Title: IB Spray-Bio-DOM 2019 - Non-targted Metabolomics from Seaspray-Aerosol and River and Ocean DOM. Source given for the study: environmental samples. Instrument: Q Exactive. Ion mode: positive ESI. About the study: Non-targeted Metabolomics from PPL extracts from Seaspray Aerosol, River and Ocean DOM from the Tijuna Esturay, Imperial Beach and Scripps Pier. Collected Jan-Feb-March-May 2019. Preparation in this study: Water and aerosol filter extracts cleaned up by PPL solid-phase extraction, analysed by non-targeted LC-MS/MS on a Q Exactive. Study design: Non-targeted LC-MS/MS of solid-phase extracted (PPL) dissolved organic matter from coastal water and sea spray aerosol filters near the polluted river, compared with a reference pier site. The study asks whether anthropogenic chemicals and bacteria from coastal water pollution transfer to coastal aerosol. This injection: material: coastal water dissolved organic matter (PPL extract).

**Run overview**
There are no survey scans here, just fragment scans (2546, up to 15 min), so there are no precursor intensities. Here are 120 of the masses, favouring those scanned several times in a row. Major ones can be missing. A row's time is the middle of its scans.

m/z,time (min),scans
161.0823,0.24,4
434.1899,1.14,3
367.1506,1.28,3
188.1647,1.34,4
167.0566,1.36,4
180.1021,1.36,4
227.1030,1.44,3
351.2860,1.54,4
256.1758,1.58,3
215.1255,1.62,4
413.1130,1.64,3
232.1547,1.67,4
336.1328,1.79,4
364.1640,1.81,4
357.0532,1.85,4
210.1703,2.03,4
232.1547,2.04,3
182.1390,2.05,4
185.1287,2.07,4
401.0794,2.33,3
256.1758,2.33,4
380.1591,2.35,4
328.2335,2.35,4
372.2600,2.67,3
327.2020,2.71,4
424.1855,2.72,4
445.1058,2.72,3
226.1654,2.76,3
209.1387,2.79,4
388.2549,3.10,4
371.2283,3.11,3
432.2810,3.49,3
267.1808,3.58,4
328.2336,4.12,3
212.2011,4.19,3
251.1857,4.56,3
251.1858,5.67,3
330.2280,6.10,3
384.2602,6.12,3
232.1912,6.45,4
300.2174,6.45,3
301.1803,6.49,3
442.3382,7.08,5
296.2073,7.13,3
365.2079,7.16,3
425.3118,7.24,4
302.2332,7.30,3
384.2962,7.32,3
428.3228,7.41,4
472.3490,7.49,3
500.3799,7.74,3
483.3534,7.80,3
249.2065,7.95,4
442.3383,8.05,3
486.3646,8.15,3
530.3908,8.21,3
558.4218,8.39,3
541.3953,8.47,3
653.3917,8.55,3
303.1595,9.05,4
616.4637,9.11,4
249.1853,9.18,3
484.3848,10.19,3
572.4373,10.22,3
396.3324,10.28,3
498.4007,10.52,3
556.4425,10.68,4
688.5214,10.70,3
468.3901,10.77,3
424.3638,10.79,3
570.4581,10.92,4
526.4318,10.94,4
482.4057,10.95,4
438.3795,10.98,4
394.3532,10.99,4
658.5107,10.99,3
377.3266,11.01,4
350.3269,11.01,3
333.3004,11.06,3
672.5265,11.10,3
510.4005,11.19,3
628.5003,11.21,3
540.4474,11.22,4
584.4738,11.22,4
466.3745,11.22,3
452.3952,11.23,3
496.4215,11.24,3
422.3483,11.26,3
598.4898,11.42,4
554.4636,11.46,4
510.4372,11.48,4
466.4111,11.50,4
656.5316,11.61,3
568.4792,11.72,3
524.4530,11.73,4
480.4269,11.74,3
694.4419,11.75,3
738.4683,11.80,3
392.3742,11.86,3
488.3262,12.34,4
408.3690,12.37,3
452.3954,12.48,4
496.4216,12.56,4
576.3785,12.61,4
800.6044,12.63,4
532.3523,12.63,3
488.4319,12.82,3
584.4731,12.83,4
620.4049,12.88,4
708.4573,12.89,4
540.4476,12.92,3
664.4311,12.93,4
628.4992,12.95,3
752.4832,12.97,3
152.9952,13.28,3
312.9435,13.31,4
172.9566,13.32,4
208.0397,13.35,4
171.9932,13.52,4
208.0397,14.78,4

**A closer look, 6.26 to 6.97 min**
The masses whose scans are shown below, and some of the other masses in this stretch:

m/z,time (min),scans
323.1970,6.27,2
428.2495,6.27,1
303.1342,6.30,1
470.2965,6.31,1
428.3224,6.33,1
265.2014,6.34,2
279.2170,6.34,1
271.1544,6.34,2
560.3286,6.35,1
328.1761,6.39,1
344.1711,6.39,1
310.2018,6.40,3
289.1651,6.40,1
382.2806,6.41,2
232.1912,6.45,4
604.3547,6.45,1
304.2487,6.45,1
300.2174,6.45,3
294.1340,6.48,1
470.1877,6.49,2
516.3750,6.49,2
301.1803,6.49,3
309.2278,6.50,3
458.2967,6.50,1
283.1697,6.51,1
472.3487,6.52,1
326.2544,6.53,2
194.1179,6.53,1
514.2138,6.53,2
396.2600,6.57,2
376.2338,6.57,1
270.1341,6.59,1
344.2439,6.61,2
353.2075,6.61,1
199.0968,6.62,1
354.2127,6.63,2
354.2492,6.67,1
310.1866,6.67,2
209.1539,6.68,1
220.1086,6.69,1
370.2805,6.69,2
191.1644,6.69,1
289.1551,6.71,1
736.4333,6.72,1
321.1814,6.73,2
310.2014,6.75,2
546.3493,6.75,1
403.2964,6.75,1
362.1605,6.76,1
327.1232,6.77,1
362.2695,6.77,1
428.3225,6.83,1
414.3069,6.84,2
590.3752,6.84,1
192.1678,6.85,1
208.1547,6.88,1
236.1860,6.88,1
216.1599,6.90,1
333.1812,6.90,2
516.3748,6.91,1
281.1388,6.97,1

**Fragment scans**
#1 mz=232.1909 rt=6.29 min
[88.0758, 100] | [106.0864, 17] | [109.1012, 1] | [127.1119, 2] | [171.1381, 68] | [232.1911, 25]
The ion is C12H26NO3+. Class: Fatty Acyls.

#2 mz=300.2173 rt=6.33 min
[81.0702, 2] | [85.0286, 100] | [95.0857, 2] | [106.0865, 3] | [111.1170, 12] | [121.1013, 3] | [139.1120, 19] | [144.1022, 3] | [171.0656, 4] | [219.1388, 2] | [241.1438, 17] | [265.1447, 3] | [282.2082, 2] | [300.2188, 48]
CAR 9:1, C16H29NO4, [M+H]+; acylcarnitine by its class-specific fragments.

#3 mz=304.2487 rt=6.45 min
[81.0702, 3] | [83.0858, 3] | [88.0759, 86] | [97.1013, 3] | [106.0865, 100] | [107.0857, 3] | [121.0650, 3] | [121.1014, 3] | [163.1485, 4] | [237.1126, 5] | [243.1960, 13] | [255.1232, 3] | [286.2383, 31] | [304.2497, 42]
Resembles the [M+H]+ spectrum of a known compound (O=C(CCCCCCCCCO)N(CCO)CCO, m/z 276.2169); the precursor differs by +C2H4. 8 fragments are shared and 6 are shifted. Likely C16H33NO4, observed as [M+H]+. Most simply C2H4 more (chain two carbons longer, or two methyls), position undetermined. The formula is firmer than the structure.

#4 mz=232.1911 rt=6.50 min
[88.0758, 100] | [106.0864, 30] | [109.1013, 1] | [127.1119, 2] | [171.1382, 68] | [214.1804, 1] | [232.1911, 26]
C12H26NO3+; most likely C12H25NO3 as [M+H]+. No structure assigned. Class: Fatty Acyls.
Chance of each structure for C12H25NO3 [M+H]+: N,N-bis(2-hydroxyethyl)octanamide, CCCCCCCC(=O)N(CCO)CCO 41%; 2-(2-hydroxyethylamino)ethyl octanoate, CCCCCCCC(=O)OCCNCCO 20%; something else 39%

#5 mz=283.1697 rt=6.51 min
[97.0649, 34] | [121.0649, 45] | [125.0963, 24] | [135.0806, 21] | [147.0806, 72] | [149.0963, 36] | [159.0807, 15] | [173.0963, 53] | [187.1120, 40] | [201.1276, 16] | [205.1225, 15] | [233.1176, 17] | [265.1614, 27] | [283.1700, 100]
The ion is C19H23O2+.

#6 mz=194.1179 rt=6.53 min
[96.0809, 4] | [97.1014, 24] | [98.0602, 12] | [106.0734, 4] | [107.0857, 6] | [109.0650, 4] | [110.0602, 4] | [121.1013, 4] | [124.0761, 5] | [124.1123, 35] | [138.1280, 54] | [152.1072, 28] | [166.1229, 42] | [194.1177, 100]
Level 3: related to the [M+H-H2O]+ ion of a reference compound, CC1(C)C2CCC1(C(=O)O)C(=O)C2, with +CH3N (+29.0265 Da). 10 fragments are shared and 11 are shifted. Ion formula C11H16NO2+. Treat the relationship as a lead only.

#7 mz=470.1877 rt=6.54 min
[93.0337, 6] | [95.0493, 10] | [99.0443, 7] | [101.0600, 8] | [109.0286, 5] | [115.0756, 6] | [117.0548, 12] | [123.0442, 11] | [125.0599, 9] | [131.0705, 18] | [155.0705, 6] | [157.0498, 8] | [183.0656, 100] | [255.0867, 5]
C18H32NO13+; most likely C18H28O13 as [M+NH4]+. No structure assigned.

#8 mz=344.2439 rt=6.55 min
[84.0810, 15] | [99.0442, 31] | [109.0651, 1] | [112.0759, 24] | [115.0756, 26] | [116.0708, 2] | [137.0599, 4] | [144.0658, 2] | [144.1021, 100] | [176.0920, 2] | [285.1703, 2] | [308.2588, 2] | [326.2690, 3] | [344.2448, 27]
The ion is C18H34NO5+.

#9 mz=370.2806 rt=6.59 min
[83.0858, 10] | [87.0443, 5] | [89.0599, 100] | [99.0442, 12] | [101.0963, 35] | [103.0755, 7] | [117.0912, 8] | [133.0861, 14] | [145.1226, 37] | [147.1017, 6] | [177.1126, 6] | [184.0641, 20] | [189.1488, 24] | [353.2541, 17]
C17H40NO7+; most likely C17H36O7 as [M+NH4]+. No structure assigned.

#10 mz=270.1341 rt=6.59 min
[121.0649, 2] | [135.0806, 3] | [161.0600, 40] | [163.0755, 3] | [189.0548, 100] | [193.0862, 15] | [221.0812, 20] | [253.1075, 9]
The ion is C13H20NO5+.

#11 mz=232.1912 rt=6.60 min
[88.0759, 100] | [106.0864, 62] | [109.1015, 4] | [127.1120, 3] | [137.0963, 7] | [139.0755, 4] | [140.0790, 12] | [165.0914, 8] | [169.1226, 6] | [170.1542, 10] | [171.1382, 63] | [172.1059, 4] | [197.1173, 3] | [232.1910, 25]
C12H26NO3+; most likely C12H25NO3 as [M+H]+. No structure assigned.
Chance of each structure for C12H25NO3 [M+H]+: N,N-bis(2-hydroxyethyl)octanamide, CCCCCCCC(=O)N(CCO)CCO 41%; 2-(2-hydroxyethylamino)ethyl octanoate, CCCCCCCC(=O)OCCNCCO 20%; something else 39%

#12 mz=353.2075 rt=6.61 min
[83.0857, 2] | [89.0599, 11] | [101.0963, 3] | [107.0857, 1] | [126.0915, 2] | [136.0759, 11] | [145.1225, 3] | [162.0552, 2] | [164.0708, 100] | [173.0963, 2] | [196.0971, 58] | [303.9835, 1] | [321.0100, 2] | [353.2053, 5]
Best ion formula, uncertain: C18H29N2O5+.

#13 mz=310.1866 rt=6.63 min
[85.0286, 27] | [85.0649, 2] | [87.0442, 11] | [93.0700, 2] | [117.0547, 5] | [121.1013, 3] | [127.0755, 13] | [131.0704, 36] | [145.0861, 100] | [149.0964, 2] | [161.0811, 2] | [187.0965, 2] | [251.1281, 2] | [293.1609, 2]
C13H28NO7+; most likely C13H24O7 as [M+NH4]+. No structure assigned.
Chance of each structure for C13H24O7 [M+NH4]+: COC1CC(OC2C(O)CC(O)OC2C)OC(C)C1O 23%; COC1CC(O)OC(C)C1OC1CC(O)C(O)C(C)O1 (in silico) 4%; COC1CC(O)C(OC2CC(O)C(O)C(C)O2)C(C)O1 (in silico) 3%; something else 70%

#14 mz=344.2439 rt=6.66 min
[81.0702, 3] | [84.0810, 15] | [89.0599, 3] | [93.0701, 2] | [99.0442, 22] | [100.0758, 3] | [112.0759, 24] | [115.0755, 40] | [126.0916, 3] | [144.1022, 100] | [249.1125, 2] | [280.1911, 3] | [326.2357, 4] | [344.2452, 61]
The ion is C18H34NO5+.

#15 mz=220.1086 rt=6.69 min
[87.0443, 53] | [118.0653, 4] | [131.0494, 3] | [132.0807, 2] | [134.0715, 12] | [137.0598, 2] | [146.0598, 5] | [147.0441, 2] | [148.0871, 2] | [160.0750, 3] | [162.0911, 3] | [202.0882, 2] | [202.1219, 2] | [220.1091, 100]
C11H14N3O2+; most likely C11H13N3O2 as [M+H]+. No structure assigned.

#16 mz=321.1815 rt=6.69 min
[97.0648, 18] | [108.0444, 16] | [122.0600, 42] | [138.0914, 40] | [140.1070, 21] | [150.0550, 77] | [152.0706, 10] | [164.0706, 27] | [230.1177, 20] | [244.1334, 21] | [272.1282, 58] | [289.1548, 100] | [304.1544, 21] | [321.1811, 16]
C17H25N2O4+; most likely C17H24N2O4 as [M+H]+. No structure assigned.

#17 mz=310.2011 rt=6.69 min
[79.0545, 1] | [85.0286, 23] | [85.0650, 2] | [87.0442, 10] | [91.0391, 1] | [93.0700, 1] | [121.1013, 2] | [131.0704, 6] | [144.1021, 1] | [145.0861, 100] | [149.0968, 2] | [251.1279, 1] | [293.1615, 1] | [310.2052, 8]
The ion is C17H28NO4+.

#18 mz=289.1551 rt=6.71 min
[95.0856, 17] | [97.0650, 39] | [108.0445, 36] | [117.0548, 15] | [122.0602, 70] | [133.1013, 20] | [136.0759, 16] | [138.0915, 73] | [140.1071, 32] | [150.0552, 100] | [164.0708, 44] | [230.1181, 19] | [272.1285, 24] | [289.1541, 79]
Best ion formula, uncertain: C16H21N2O3+.

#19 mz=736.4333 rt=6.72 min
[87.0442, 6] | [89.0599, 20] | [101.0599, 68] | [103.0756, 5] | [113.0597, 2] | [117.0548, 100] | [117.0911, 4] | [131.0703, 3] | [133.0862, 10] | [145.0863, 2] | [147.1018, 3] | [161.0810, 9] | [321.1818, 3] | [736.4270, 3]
C32H66NO17+; most likely C32H62O17 as [M+NH4]+. No structure assigned.
Chance of each structure for C32H62O17 [M+NH4]+: CCOC(=O)CCOCCOCCOCCOCCOCCOCCOCCOCCOCCOCCOCCOCCOCC(=O)OC 18%; COC(=O)CCOCCOCCOCCOCCOCCOCCOCCOCCOCCOCCOCCOCCOCCC(=O)OC 16%; something else 66%

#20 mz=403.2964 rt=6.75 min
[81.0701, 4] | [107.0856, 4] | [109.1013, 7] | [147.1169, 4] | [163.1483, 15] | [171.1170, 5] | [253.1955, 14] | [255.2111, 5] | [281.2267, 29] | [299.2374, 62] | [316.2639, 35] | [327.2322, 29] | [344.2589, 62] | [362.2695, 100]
Best ion formula, uncertain: C24H39N2O3+.

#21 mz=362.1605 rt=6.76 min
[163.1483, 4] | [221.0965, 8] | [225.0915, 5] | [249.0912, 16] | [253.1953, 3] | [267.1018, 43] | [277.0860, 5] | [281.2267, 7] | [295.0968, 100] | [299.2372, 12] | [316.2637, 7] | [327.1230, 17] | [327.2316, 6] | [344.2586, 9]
C19H24NO6+; most likely C19H20O6 as [M+NH4]+. No structure assigned.

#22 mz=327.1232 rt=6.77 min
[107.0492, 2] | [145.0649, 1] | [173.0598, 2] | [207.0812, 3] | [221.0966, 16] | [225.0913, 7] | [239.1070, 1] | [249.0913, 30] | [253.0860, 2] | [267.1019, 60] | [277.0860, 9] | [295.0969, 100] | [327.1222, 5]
Elutes with scan 21, and the two masses fit one molecule, C19H20O6, as [M+NH4]+ there and [M+H-H2O]+ here. So this ion is probably C19H19O5+.

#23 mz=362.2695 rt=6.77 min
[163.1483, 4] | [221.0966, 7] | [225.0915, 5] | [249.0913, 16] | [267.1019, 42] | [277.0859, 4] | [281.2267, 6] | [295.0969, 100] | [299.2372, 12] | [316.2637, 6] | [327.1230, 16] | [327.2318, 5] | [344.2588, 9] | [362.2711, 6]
Best ion formula, uncertain: C22H36NO3+. Some main peaks are unassigned, so the spectrum may be mixed.

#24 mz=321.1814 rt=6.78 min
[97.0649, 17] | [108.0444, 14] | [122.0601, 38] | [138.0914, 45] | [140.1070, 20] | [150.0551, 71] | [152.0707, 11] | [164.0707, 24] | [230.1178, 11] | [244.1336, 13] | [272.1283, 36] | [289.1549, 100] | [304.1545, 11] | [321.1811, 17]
C17H25N2O4+; most likely C17H24N2O4 as [M+H]+. No structure assigned.

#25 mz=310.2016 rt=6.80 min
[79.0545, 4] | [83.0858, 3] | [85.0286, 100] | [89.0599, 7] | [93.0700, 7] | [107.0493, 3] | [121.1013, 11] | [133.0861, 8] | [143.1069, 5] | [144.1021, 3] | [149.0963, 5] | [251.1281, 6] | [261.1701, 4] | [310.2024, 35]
Fragments are those of a acylcarnitine. Mass fits CAR 10:3, C17H27NO4, as [M+H]+.

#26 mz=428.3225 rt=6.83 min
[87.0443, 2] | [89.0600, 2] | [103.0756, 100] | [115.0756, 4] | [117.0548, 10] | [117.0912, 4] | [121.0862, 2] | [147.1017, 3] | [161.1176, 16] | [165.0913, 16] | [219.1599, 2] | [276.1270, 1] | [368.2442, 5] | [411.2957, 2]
C20H46NO8+; most likely C20H42O8 as [M+NH4]+. No structure assigned.

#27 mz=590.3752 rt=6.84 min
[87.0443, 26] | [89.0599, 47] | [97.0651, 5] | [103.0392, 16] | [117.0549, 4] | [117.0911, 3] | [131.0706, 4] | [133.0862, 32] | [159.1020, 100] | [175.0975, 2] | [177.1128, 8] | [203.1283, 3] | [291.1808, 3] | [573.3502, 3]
C26H56NO13+; most likely C26H52O13 as [M+NH4]+. No structure assigned. Class: Carboxylic acids and derivatives.
Chance of each structure for C26H52O13 [M+NH4]+: CCCCOC(=O)COCCOCCOCCOCCOCCOCCOCCOCCOCCOCCO (in silico) 14%; something else 86%

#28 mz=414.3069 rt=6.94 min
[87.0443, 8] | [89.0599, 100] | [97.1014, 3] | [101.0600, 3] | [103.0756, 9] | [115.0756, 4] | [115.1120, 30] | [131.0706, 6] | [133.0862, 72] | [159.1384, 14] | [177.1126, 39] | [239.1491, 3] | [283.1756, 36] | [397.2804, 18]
C19H44NO8+; most likely C19H40O8 as [M+NH4]+. No structure assigned. Class: Organooxygen compounds.
Chance of each structure for C19H40O8 [M+NH4]+: CCCCOCC(C)OCCOCCOCCOCCOCCOCCO (in silico) 9%; CCCCOCCCOCCOCCOCCOCCOCCOCCO (in silico) 7%; something else 84%

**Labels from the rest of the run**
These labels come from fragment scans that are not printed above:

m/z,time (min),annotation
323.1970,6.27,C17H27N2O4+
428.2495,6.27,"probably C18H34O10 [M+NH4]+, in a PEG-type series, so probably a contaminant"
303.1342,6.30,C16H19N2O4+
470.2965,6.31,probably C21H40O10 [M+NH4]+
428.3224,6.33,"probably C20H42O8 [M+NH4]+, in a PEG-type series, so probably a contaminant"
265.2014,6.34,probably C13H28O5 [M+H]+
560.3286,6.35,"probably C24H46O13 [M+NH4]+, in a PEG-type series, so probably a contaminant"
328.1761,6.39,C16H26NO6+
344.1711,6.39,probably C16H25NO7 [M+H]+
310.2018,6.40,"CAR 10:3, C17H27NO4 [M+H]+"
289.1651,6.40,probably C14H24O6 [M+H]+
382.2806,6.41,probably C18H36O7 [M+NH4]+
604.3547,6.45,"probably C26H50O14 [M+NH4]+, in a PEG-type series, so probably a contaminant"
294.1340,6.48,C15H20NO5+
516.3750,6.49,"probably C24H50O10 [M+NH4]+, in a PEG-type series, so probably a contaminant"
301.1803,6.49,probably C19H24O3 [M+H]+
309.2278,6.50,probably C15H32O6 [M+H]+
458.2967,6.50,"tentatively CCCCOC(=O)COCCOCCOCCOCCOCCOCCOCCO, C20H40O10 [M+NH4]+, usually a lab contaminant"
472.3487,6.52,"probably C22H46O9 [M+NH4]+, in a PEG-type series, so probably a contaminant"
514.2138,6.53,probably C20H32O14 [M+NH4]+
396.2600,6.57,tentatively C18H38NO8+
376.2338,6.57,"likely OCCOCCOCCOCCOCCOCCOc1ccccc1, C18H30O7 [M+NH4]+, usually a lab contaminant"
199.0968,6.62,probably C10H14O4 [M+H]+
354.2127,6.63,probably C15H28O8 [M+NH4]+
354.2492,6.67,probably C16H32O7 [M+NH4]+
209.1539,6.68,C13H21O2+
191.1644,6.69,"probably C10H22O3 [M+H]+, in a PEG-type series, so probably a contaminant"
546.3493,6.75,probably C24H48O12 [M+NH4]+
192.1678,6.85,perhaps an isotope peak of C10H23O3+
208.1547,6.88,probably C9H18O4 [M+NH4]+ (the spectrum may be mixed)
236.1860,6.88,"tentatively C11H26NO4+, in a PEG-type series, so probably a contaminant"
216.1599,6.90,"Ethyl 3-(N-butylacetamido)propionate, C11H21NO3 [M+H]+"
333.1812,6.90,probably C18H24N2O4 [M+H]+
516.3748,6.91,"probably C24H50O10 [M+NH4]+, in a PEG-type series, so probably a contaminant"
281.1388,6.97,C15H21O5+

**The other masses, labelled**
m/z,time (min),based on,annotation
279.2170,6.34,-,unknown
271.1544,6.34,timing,probably [M+H-H2O]+ of the molecule that gives 289.1651 (C14H24O6)
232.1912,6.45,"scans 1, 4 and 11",probably C12H25NO3 [M+H]+
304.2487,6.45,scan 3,probably C16H33NO4 [M+H]+
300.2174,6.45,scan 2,"CAR 9:1, C16H29NO4 [M+H]+"
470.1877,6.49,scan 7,probably C18H28O13 [M+NH4]+
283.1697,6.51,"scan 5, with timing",probably [M+H-H2O]+ of the molecule that gives 301.1803 (C19H24O3)
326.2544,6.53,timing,probably [M+NH4]+ of the molecule that gives 309.2278 (C15H32O6)
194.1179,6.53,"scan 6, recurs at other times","C11H16NO2+ (perhaps background, or a peak's tail)"
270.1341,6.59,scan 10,C13H20NO5+
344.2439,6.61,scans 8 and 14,C18H34NO5+
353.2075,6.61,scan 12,tentatively C18H29N2O5+
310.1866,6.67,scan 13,probably C13H24O7 [M+NH4]+
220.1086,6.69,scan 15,probably C11H13N3O2 [M+H]+
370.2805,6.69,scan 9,probably C17H36O7 [M+NH4]+
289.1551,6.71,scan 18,tentatively C16H21N2O3+
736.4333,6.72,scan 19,probably C32H62O17 [M+NH4]+
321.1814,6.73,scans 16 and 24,probably C17H24N2O4 [M+H]+
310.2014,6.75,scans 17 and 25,"CAR 10:3, C17H27NO4 [M+H]+"
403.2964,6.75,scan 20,tentatively C24H39N2O3+
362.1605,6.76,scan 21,probably C19H20O6 [M+NH4]+
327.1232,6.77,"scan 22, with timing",probably [M+H-H2O]+ of the molecule that gives 362.1605 (C19H20O6)
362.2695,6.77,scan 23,tentatively C22H36NO3+ (the spectrum may be mixed)
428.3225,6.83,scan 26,"probably C20H42O8 [M+NH4]+, in a PEG-type series, so probably a contaminant"
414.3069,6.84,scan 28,probably C19H40O8 [M+NH4]+
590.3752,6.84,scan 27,probably C26H52O13 [M+NH4]+

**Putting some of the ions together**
- At 6.40 min, 2 masses probably come from one molecule, C14H24O6: 289.1651 [M+H]+ and 271.1544 [M+H-H2O]+.
- At 6.49 min, 2 masses probably come from one molecule, C19H24O3: 301.1803 [M+H]+ and 283.1697 [M+H-H2O]+.
- At 6.50 min, 2 masses probably come from one molecule, C15H32O6: 309.2278 [M+H]+ and 326.2544 [M+NH4]+.
- At 6.76 min, 2 masses probably come from one molecule, C19H20O6: 362.1605 [M+NH4]+ and 327.1232 [M+H-H2O]+.